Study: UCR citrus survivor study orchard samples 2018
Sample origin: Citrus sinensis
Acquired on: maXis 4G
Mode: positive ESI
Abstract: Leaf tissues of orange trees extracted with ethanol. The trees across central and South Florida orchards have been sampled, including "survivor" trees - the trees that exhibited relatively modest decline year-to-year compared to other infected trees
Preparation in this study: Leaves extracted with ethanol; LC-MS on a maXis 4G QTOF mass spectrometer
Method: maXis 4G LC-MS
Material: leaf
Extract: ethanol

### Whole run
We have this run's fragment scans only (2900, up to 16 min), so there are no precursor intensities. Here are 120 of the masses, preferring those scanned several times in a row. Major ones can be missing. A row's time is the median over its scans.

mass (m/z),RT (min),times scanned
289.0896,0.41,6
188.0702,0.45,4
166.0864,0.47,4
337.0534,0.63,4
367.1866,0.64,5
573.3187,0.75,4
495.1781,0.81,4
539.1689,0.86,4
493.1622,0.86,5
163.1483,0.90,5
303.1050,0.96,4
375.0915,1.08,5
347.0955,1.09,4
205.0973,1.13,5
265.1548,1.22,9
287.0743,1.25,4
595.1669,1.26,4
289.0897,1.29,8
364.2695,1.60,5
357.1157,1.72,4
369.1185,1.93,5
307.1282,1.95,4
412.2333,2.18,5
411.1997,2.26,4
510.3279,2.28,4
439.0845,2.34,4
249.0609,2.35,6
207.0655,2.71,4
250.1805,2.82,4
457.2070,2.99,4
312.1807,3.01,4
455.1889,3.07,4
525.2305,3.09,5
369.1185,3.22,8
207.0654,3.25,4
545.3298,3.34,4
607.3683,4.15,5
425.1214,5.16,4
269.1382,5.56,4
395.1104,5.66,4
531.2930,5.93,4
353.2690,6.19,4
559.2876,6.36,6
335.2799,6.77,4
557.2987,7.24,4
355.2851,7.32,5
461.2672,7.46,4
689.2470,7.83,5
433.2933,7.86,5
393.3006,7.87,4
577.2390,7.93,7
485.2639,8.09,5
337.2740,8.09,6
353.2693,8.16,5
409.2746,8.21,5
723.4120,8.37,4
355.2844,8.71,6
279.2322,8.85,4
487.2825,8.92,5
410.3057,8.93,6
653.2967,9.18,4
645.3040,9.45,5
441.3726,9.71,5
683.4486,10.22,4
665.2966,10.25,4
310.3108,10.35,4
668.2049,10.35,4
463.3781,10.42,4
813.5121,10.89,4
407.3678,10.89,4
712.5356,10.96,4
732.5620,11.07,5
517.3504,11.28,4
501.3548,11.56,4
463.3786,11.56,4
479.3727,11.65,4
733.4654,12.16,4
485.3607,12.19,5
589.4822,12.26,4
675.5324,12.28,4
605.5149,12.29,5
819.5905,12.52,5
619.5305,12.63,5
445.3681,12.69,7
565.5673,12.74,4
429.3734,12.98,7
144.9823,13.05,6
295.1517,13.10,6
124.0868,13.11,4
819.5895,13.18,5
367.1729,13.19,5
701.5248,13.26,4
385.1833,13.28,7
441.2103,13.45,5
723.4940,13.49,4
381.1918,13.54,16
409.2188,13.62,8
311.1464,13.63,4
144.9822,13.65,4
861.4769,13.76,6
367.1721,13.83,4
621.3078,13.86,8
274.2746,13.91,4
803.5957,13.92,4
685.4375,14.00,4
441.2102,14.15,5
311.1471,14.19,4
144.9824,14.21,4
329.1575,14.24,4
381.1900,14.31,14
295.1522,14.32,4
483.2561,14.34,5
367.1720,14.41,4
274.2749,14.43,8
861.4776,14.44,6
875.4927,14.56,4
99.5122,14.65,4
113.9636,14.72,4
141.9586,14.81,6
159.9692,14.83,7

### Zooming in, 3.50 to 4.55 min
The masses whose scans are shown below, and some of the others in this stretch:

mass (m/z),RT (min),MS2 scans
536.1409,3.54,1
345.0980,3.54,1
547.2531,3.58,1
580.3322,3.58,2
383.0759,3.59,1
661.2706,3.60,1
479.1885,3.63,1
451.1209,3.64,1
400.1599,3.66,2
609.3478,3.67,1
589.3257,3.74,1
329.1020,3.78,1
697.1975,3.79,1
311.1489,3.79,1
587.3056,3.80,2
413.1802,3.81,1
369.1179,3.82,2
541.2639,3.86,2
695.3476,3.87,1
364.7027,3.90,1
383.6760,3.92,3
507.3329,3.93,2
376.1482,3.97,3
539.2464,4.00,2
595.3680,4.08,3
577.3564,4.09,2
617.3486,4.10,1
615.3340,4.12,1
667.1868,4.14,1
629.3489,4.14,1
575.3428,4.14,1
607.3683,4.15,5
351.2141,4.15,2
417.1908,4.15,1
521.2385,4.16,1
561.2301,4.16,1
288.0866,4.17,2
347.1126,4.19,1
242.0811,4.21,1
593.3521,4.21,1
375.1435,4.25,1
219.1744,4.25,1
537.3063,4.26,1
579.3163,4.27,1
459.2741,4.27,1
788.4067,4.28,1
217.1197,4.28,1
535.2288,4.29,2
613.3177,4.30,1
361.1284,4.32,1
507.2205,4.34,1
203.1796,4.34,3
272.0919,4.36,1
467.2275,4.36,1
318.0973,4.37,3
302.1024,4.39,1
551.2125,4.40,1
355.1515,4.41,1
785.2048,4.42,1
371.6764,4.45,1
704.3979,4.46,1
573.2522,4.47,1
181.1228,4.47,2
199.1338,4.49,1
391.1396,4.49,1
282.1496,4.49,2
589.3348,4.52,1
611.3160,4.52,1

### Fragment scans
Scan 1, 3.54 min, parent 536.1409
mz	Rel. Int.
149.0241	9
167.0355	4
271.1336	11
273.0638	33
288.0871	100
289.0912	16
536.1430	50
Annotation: Composition C24H26NO13+; not identified further. Estimated probability 0.95.
Peak assignments:
- 149.0241 C8H5O3+
- 271.1336 C17H19O3+
- 273.0638 C14H11NO5+•
- 288.0871 C15H14NO5+
- 536.1430 C24H26NO13+ precursor

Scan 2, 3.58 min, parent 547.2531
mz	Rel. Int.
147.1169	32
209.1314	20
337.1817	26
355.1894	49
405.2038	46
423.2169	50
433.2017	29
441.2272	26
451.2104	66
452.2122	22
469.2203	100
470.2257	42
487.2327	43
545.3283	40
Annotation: Composition C29H39O10+; not identified further. Estimated probability 0.99.
Peak assignments:
- 147.1169 C11H15+
- 209.1314 C16H17+
- 355.1894 C22H27O4+
- 405.2038 C26H29O4+
- 423.2169 C26H31O5+
- 433.2017 C27H29O5+
- 441.2272 C26H33O6+
- 451.2104 C27H31O6+
- 469.2203 C27H33O7+ (loss of C2H6O3)
- 487.2327 C27H35O8+ (loss of C2H4O2)

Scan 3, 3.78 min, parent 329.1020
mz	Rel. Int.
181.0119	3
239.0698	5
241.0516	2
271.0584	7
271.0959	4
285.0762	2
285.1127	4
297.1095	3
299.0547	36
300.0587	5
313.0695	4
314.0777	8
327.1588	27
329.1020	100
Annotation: Likely formula C18H16O6 ([M+H]+, ion C18H17O6+). Estimated probability 0.99. Class: Flavonoids.
Ranked candidates for C18H16O6 [M+H]+:
- COc1cc(OC)c2c(=O)cc(-c3ccc(O)cc3)oc2c1OC (in silico): 0.08
- 4'-Hydroxy-5,6,7-trimethoxyflavone, COc1cc2oc(-c3ccc(O)cc3)cc(=O)c2c(OC)c1OC: 0.04
- none of these: 0.88
Peak assignments:
- 239.0698 C15H11O3+ (loss of C3H6O3)
- 271.0959 C16H15O4+ (loss of C2H2O2)
- 285.0762 C16H13O5+ (loss of C2H4O)
- 285.1127 C17H17O4+ (loss of CO2)
- 299.0547 C16H11O6+ (loss of C2H6)
- 313.0695 C17H13O6+ (loss of CH4)
- 314.0777 C17H14O6+•
- 329.1020 C18H17O6+ precursor

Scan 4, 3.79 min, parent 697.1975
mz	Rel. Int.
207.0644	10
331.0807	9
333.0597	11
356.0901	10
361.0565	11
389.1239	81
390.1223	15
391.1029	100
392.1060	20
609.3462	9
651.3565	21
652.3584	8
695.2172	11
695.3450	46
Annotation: Likely formula C31H36O18 ([M+H]+, ion C31H37O18+). This scan alone may not settle the call. Estimated probability 0.91.
Ranked candidates for C31H36O18 [M+H]+:
- COc1cc(-c2oc3c(OC)c(O)c(OC)c(OC)c3c(=O)c2OC2OC(COC(=O)CC(C)(O)CC(=O)O)C(O)C(O)C2O)ccc1O: 0.23
- none of these: 0.77
Peak assignments:
- 207.0644 C11H11O4+
- 331.0807 C17H15O7+
- 333.0597 C16H13O8+
- 356.0901 C19H16O7+•
- 361.0565 C17H13O9+
- 389.1239 C20H21O8+
- 391.1029 C19H19O9+

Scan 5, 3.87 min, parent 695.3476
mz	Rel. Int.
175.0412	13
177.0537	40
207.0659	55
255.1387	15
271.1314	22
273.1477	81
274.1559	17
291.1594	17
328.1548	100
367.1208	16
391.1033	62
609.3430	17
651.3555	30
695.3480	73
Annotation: Formula only (level 4): C38H43FN8O4, [M+H]+.
Peak assignments:
- 175.0412 C8H4FN4+
- 391.1033 C21H11N8O+
- 651.3555 C37H44FN8O2+ (loss of CO2)
- 695.3480 C38H44FN8O4+ precursor

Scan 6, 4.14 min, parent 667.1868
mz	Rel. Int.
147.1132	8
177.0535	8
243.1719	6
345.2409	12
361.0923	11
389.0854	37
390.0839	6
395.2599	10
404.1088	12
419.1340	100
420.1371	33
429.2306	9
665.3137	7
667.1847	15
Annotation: Likely formula C30H34O17 ([M+H]+, ion C30H35O17+). Estimated probability 0.93. Class: Flavonoids.
Peak assignments:
- 361.0923 C18H17O8+
- 389.0854 C19H17O9+
- 404.1088 C20H20O9+•
- 419.1340 C21H23O9+
- 667.1847 C30H35O17+ precursor

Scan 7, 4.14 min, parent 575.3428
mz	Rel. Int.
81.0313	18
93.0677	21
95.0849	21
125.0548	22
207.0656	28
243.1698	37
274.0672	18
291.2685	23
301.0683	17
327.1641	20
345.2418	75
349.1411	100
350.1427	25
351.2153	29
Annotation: Tentative composition C29H51O11+. This scan alone may not settle the call. Much of the strong signal is not assigned to this ion.

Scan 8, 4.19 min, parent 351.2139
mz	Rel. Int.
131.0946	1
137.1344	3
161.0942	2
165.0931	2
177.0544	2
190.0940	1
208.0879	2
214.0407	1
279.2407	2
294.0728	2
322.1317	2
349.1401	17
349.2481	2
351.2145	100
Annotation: No annotation.

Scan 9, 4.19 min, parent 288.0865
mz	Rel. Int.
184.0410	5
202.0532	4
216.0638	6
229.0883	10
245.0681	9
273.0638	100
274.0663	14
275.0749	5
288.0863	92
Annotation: Likely formula C15H13NO5 ([M+H]+, ion C15H14NO5+). This scan alone may not settle the call. Estimated probability 0.73.
Peak assignments:
- 273.0638 C14H11NO5+•
- 288.0863 C15H14NO5+ precursor

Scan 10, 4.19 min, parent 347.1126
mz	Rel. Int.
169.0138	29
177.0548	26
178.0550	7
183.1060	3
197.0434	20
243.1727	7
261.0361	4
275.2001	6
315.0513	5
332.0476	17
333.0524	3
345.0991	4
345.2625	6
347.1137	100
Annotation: Tentative composition C18H19O7+.

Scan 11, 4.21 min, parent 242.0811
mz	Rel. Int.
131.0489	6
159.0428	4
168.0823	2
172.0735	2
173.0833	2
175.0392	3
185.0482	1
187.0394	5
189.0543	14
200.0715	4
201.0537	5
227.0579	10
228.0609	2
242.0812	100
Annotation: Composition C14H12NO3+; not identified further. Estimated probability 0.99.
Peak assignments:
- 131.0489 C9H7O+
- 173.0833 C11H11NO+•
- 175.0392 C10H7O3+ (loss of C4H5N)
- 187.0394 C11H7O3+ (loss of C3H5N)
- 189.0543 C11H9O3+ (loss of C3H3N)
- 200.0715 C12H10NO2+ (loss of C2H2O)
- 201.0537 C12H9O3+ (loss of C2H3N)
- 227.0579 C13H9NO3+•
- 242.0812 C14H12NO3+ precursor

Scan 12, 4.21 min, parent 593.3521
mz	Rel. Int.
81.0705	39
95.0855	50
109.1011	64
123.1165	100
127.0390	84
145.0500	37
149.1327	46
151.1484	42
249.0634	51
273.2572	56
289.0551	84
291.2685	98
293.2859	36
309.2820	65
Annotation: Likely formula C29H52O12 ([M+H]+, ion C29H53O12+). Estimated probability 0.77.
Peak assignments:
- 81.0705 C6H9+
- 95.0855 C7H11+
- 109.1011 C8H13+
- 123.1165 C9H15+
- 127.0390 C6H7O3+
- 145.0500 C6H9O4+
- 149.1327 C11H17+
- 151.1484 C11H19+
- 273.2572 C20H33+
- 289.0551 C11H13O9+
- 291.2685 C20H35O+

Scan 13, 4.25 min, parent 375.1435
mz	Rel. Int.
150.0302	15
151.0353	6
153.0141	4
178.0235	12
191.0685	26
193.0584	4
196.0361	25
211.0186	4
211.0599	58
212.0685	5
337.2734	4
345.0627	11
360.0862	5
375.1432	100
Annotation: Likely formula C20H22O7 ([M+H]+, ion C20H23O7+). Estimated probability 0.83.
Ranked candidates for C20H22O7 [M+H]+:
- 5,6,7,3',4'-Pentamethoxyflavanone, COc1ccc(C2CC(=O)c3c(cc(OC)c(OC)c3OC)O2)cc1OC: 0.06
- COc1ccc(C=CC(=O)c2c(O)cc(OC)c(OC)c2OC)cc1OC: 0.05
- 3',4',5,7,8-Pentamethoxyflavanone, COc1ccc(C2CC(=O)c3c(OC)cc(OC)c(OC)c3O2)cc1OC: 0.04
- COc1ccc(C=CC(=O)c2c(O)cc(OC)c(OC)c2OC)c(OC)c1: 0.04
- none of these: 0.81
Peak assignments:
- 150.0302 C8H6O3+•
- 196.0361 C9H8O5+•
- 211.0599 C10H11O5+
- 375.1432 C20H23O7+ precursor

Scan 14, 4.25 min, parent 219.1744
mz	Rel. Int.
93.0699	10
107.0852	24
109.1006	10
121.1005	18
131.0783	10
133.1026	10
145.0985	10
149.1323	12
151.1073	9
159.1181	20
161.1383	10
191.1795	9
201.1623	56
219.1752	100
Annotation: Composition C15H23O+; not identified further.

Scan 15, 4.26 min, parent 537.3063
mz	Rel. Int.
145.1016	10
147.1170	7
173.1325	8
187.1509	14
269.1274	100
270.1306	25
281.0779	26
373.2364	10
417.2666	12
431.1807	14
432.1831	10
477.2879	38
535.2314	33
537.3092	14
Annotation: Composition C29H45O9+; not identified further. This scan alone may not settle the call. Much of the strong signal is not assigned to this ion.

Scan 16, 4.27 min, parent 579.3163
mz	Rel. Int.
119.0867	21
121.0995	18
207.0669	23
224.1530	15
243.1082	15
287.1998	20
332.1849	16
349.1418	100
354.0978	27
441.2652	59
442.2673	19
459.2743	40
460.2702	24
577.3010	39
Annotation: Tentative composition C31H47O10+. This scan alone may not settle the call.

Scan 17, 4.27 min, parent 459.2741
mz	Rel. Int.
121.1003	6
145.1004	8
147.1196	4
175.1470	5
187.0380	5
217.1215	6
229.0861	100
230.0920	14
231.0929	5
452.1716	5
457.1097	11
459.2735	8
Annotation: Tentative composition C27H39O6+. Estimated probability 0.60.
Peak assignments:
- 121.1003 C9H13+
- 145.1004 C11H13+
- 187.0380 C11H7O3+
- 217.1215 C14H17O2+
- 229.0861 C14H13O3+
- 459.2735 C27H39O6+ precursor

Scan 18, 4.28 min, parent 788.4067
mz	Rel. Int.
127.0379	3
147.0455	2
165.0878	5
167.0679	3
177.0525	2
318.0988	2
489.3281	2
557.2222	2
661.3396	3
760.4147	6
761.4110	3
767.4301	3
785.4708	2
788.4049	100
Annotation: Likely formula C38H55N9O8 ([M+Na]+, ion C38H55N9NaO8+). Another ion of the same compound would help confirm this. Estimated probability 0.86.
Peak assignments:
- 127.0379 C4H5N3O2+•
- 557.2222 C26H30N8NaO5+
- 760.4147 C37H55N9NaO7+ (loss of CO)
- 788.4049 C38H55N9NaO8+ precursor

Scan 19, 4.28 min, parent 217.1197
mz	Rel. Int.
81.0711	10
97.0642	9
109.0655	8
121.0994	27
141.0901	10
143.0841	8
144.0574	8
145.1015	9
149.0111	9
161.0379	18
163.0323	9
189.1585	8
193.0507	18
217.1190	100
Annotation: Composition C12H18NaO2+; not identified further. Another ion of the same compound would help confirm this.

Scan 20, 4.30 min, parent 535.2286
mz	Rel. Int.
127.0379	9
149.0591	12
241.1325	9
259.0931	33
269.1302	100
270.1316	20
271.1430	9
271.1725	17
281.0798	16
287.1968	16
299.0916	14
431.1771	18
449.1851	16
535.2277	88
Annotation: Unassigned.

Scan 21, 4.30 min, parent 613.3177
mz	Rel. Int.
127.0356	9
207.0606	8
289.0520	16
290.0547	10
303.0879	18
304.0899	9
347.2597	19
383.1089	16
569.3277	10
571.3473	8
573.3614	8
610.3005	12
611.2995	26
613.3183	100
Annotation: Losses from the precursor: CO2 to 569.3277.

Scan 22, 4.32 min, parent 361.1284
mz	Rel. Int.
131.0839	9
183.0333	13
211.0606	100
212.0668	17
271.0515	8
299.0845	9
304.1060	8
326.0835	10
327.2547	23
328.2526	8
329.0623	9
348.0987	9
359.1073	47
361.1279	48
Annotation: Tentative composition C19H21O7+.

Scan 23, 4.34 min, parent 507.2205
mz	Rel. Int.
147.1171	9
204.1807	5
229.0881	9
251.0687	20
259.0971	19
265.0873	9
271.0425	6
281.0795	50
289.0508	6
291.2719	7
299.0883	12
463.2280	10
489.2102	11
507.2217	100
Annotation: Tentative composition C24H36NaO10+.

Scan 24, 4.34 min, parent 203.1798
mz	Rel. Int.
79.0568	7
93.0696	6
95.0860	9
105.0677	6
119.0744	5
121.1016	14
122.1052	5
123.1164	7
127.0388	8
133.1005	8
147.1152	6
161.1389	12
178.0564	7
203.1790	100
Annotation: Composition C15H23+; not identified further.

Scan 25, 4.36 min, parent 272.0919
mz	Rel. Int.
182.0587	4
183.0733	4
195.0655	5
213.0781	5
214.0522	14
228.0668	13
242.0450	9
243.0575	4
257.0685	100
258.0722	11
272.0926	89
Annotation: Likely formula C15H13NO4 ([M+H]+, ion C15H14NO4+). This scan alone may not settle the call. Estimated probability 0.76.
Peak assignments:
- 195.0655 C10H11O4+ (loss of C5H3N)
- 242.0450 C13H8NO4+ (loss of C2H6)
- 257.0685 C14H11NO4+•
- 272.0926 C15H14NO4+ precursor

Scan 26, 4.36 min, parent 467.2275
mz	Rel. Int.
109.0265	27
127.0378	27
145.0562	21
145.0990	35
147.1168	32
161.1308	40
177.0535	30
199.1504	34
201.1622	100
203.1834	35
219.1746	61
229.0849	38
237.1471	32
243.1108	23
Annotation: Composition C24H35O9+; not identified further. This scan alone may not settle the call.

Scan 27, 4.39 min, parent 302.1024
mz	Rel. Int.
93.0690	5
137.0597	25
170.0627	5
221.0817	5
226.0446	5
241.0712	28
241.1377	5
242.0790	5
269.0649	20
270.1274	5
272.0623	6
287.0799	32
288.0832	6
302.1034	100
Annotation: Composition C16H16NO5+; not identified further.

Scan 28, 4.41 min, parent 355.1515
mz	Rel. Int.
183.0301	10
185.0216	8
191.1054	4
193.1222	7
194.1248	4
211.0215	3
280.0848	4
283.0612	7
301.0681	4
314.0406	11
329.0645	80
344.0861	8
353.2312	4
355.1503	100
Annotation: Tentative composition C19H24NaO5+. This scan alone may not settle the call.

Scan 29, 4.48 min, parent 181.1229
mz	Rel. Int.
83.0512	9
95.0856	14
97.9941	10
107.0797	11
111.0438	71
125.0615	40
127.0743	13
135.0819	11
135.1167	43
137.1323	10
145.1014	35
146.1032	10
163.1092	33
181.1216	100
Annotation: Composition C11H17O2+; not identified further. Estimated probability 0.96.
Ranked candidates:
- Dihydroactinidiolide, CC1(C)CCCC2(C)OC(=O)C=C12 as [M+H]+: 0.23
- 7,8-dimethyl-1-oxaspiro[4.5]dec-2-en-4-one, CC1CCC2(CC1C)OC=CC2=O as [M+H]+: 0.04
- 3-hexylidene-4-hydroxy-5-methyloxolan-2-one, CCCCCC=C1C(=O)OC(C)C1O as [M+H-H2O]+: 0.04
- none of these: 0.69
Peak assignments:
- 95.0856 C7H11+ (loss of C4H6O2)
- 111.0438 C6H7O2+ (loss of C5H10)
- 127.0743 C7H11O2+ (loss of C4H6)
- 135.1167 C10H15+ (loss of CH2O2)
- 137.1323 C10H17+ (loss of CO2)
- 145.1014 C11H13+ (loss of 2 H2O)
- 181.1216 C11H17O2+ precursor

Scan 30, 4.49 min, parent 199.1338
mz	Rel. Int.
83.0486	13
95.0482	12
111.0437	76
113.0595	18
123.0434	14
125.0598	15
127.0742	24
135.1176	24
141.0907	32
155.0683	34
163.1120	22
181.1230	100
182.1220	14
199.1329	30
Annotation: Likely formula C11H18O3 ([M+H]+, ion C11H19O3+). Estimated probability 0.96.
Peak assignments:
- 83.0486 C5H7O+
- 95.0482 C6H7O+
- 111.0437 C6H7O2+ (loss of C5H12O)
- 113.0595 C6H9O2+ (loss of C5H10O)
- 125.0598 C7H9O2+ (loss of C4H10O)
- 135.1176 C10H15+ (loss of CH2O2 + H2O)
- 141.0907 C8H13O2+ (loss of C3H6O)
- 163.1120 C11H15O+ (loss of 2 H2O)
- 181.1230 C11H17O2+ (loss of H2O)
- 199.1329 C11H19O3+ precursor

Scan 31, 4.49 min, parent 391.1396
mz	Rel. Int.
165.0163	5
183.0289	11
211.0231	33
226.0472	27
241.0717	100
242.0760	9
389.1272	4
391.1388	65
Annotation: Likely formula C20H22O8 ([M+H]+, ion C20H23O8+). Estimated probability 0.96.
Ranked candidates for C20H22O8 [M+H]+:
- COc1ccc(C=CC(=O)c2c(O)c(OC)c(OC)c(OC)c2OC)cc1O: 0.13
- COc1cc(C2CC(=O)c3c(OC)c(OC)c(OC)c(OC)c3O2)ccc1O (in silico): 0.04
- COc1ccc(C2CC(=O)c3c(OC)c(OC)c(OC)c(OC)c3O2)cc1O (in silico): 0.03
- none of these: 0.80
Peak assignments:
- 183.0289 C8H7O5+
- 211.0231 C9H7O6+
- 226.0472 C10H10O6+•
- 241.0717 C11H13O6+
- 391.1388 C20H23O8+ precursor

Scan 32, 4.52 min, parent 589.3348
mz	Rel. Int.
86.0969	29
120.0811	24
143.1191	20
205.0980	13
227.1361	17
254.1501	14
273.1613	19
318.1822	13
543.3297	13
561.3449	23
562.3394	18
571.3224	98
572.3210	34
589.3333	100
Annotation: Likely formula C29H44N6O7 ([M+H]+, ion C29H45N6O7+). Estimated probability 0.97. Class: Carboxylic acids and derivatives.
Peak assignments:
- 86.0969 C5H12N+
- 120.0811 C8H10N+
- 205.0980 C11H13N2O2+
- 227.1361 C6H19N4O5+
- 254.1501 C12H20N3O3+
- 318.1822 C17H24N3O3+
- 543.3297 C28H43N6O5+ (loss of CH2O2)
- 571.3224 C29H43N6O6+ (loss of H2O)
- 589.3333 C29H45N6O7+ precursor

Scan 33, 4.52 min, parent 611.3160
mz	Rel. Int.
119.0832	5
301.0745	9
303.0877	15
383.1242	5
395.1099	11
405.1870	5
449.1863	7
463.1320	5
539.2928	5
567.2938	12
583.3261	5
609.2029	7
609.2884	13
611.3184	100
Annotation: Comes out with scan 32, and the two masses fit one molecule, C29H44N6O7, as [M+H]+ there and [M+Na]+ here. So this ion is probably C29H44N6NaO7+.
Peak assignments:
- 383.1242 C20H19N2O6+
- 395.1099 C20H20NaO7+
- 449.1863 C18H28N5NaO7+•
- 539.2928 C26H40N6NaO5+ (loss of C3H4O2)
- 611.3184 C29H44N6NaO7+ precursor

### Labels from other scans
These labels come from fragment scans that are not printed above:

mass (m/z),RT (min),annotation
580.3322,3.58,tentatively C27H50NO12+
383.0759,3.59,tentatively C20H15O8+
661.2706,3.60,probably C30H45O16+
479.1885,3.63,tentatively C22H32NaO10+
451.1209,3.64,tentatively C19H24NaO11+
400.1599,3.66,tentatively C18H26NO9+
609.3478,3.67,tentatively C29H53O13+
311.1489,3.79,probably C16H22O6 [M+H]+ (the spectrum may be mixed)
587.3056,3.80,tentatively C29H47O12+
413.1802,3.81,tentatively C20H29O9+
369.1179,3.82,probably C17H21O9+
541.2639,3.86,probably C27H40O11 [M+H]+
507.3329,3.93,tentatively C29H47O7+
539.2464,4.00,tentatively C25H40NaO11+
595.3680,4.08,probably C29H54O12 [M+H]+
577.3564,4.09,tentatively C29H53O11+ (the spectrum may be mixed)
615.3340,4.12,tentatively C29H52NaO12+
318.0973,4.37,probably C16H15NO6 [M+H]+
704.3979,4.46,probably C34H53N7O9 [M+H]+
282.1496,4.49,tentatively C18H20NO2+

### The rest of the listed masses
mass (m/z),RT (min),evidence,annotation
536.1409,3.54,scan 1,C24H26NO13+
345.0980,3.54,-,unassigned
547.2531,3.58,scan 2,C29H39O10+
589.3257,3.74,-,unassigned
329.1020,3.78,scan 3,probably C18H16O6 [M+H]+
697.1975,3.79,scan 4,probably C31H36O18 [M+H]+
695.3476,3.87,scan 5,probably C38H43FN8O4 [M+H]+
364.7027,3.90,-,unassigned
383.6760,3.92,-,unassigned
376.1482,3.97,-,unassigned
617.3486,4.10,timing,probably [M+Na]+ of the molecule that gives 595.3680 (C29H54O12)
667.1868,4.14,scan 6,probably C30H34O17 [M+H]+
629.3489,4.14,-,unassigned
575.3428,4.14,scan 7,tentatively C29H51O11+ (the spectrum may be mixed)
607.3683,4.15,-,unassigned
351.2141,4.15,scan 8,unassigned
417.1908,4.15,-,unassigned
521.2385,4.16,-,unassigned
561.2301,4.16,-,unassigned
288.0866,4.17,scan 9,probably C15H13NO5 [M+H]+
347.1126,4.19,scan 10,tentatively C18H19O7+
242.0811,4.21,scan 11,C14H12NO3+
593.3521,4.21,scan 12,probably C29H52O12 [M+H]+
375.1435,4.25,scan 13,probably C20H22O7 [M+H]+
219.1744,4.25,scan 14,probably C15H23O+
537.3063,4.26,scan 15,probably C29H45O9+ (the spectrum may be mixed)
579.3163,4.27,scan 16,tentatively C31H47O10+
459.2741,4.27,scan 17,tentatively C27H39O6+
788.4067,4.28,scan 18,probably C38H55N9O8 [M+Na]+
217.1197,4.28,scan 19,probably C12H18NaO2+
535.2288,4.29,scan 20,unassigned
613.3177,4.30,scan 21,unassigned
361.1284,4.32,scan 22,tentatively C19H21O7+
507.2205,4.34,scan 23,tentatively C24H36NaO10+
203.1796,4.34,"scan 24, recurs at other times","probably C15H23+ (perhaps background, or a peak's tail)"
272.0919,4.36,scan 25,probably C15H13NO4 [M+H]+
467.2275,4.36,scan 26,probably C24H35O9+
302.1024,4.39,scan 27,probably C16H16NO5+
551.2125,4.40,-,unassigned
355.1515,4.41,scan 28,tentatively C19H24NaO5+
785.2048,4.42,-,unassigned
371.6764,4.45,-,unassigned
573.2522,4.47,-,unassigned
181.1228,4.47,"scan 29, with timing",probably [M+H-H2O]+ of the molecule that gives 199.1338 (C11H18O3)
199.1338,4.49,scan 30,probably C11H18O3 [M+H]+
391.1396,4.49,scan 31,probably C20H22O8 [M+H]+
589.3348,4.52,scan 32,probably C29H44N6O7 [M+H]+
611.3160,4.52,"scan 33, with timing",probably [M+Na]+ of the molecule that gives 589.3348 (C29H44N6O7)

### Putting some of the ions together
- At 4.08 min, 2 masses probably come from one molecule, C29H54O12: 595.3680 [M+H]+ and 617.3486 [M+Na]+.
- At 4.49 min, 2 masses probably come from one molecule, C11H18O3: 199.1338 [M+H]+ and 181.1228 [M+H-H2O]+.
- At 4.52 min, 2 masses probably come from one molecule, C29H44N6O7: 589.3348 [M+H]+ and 611.3160 [M+Na]+.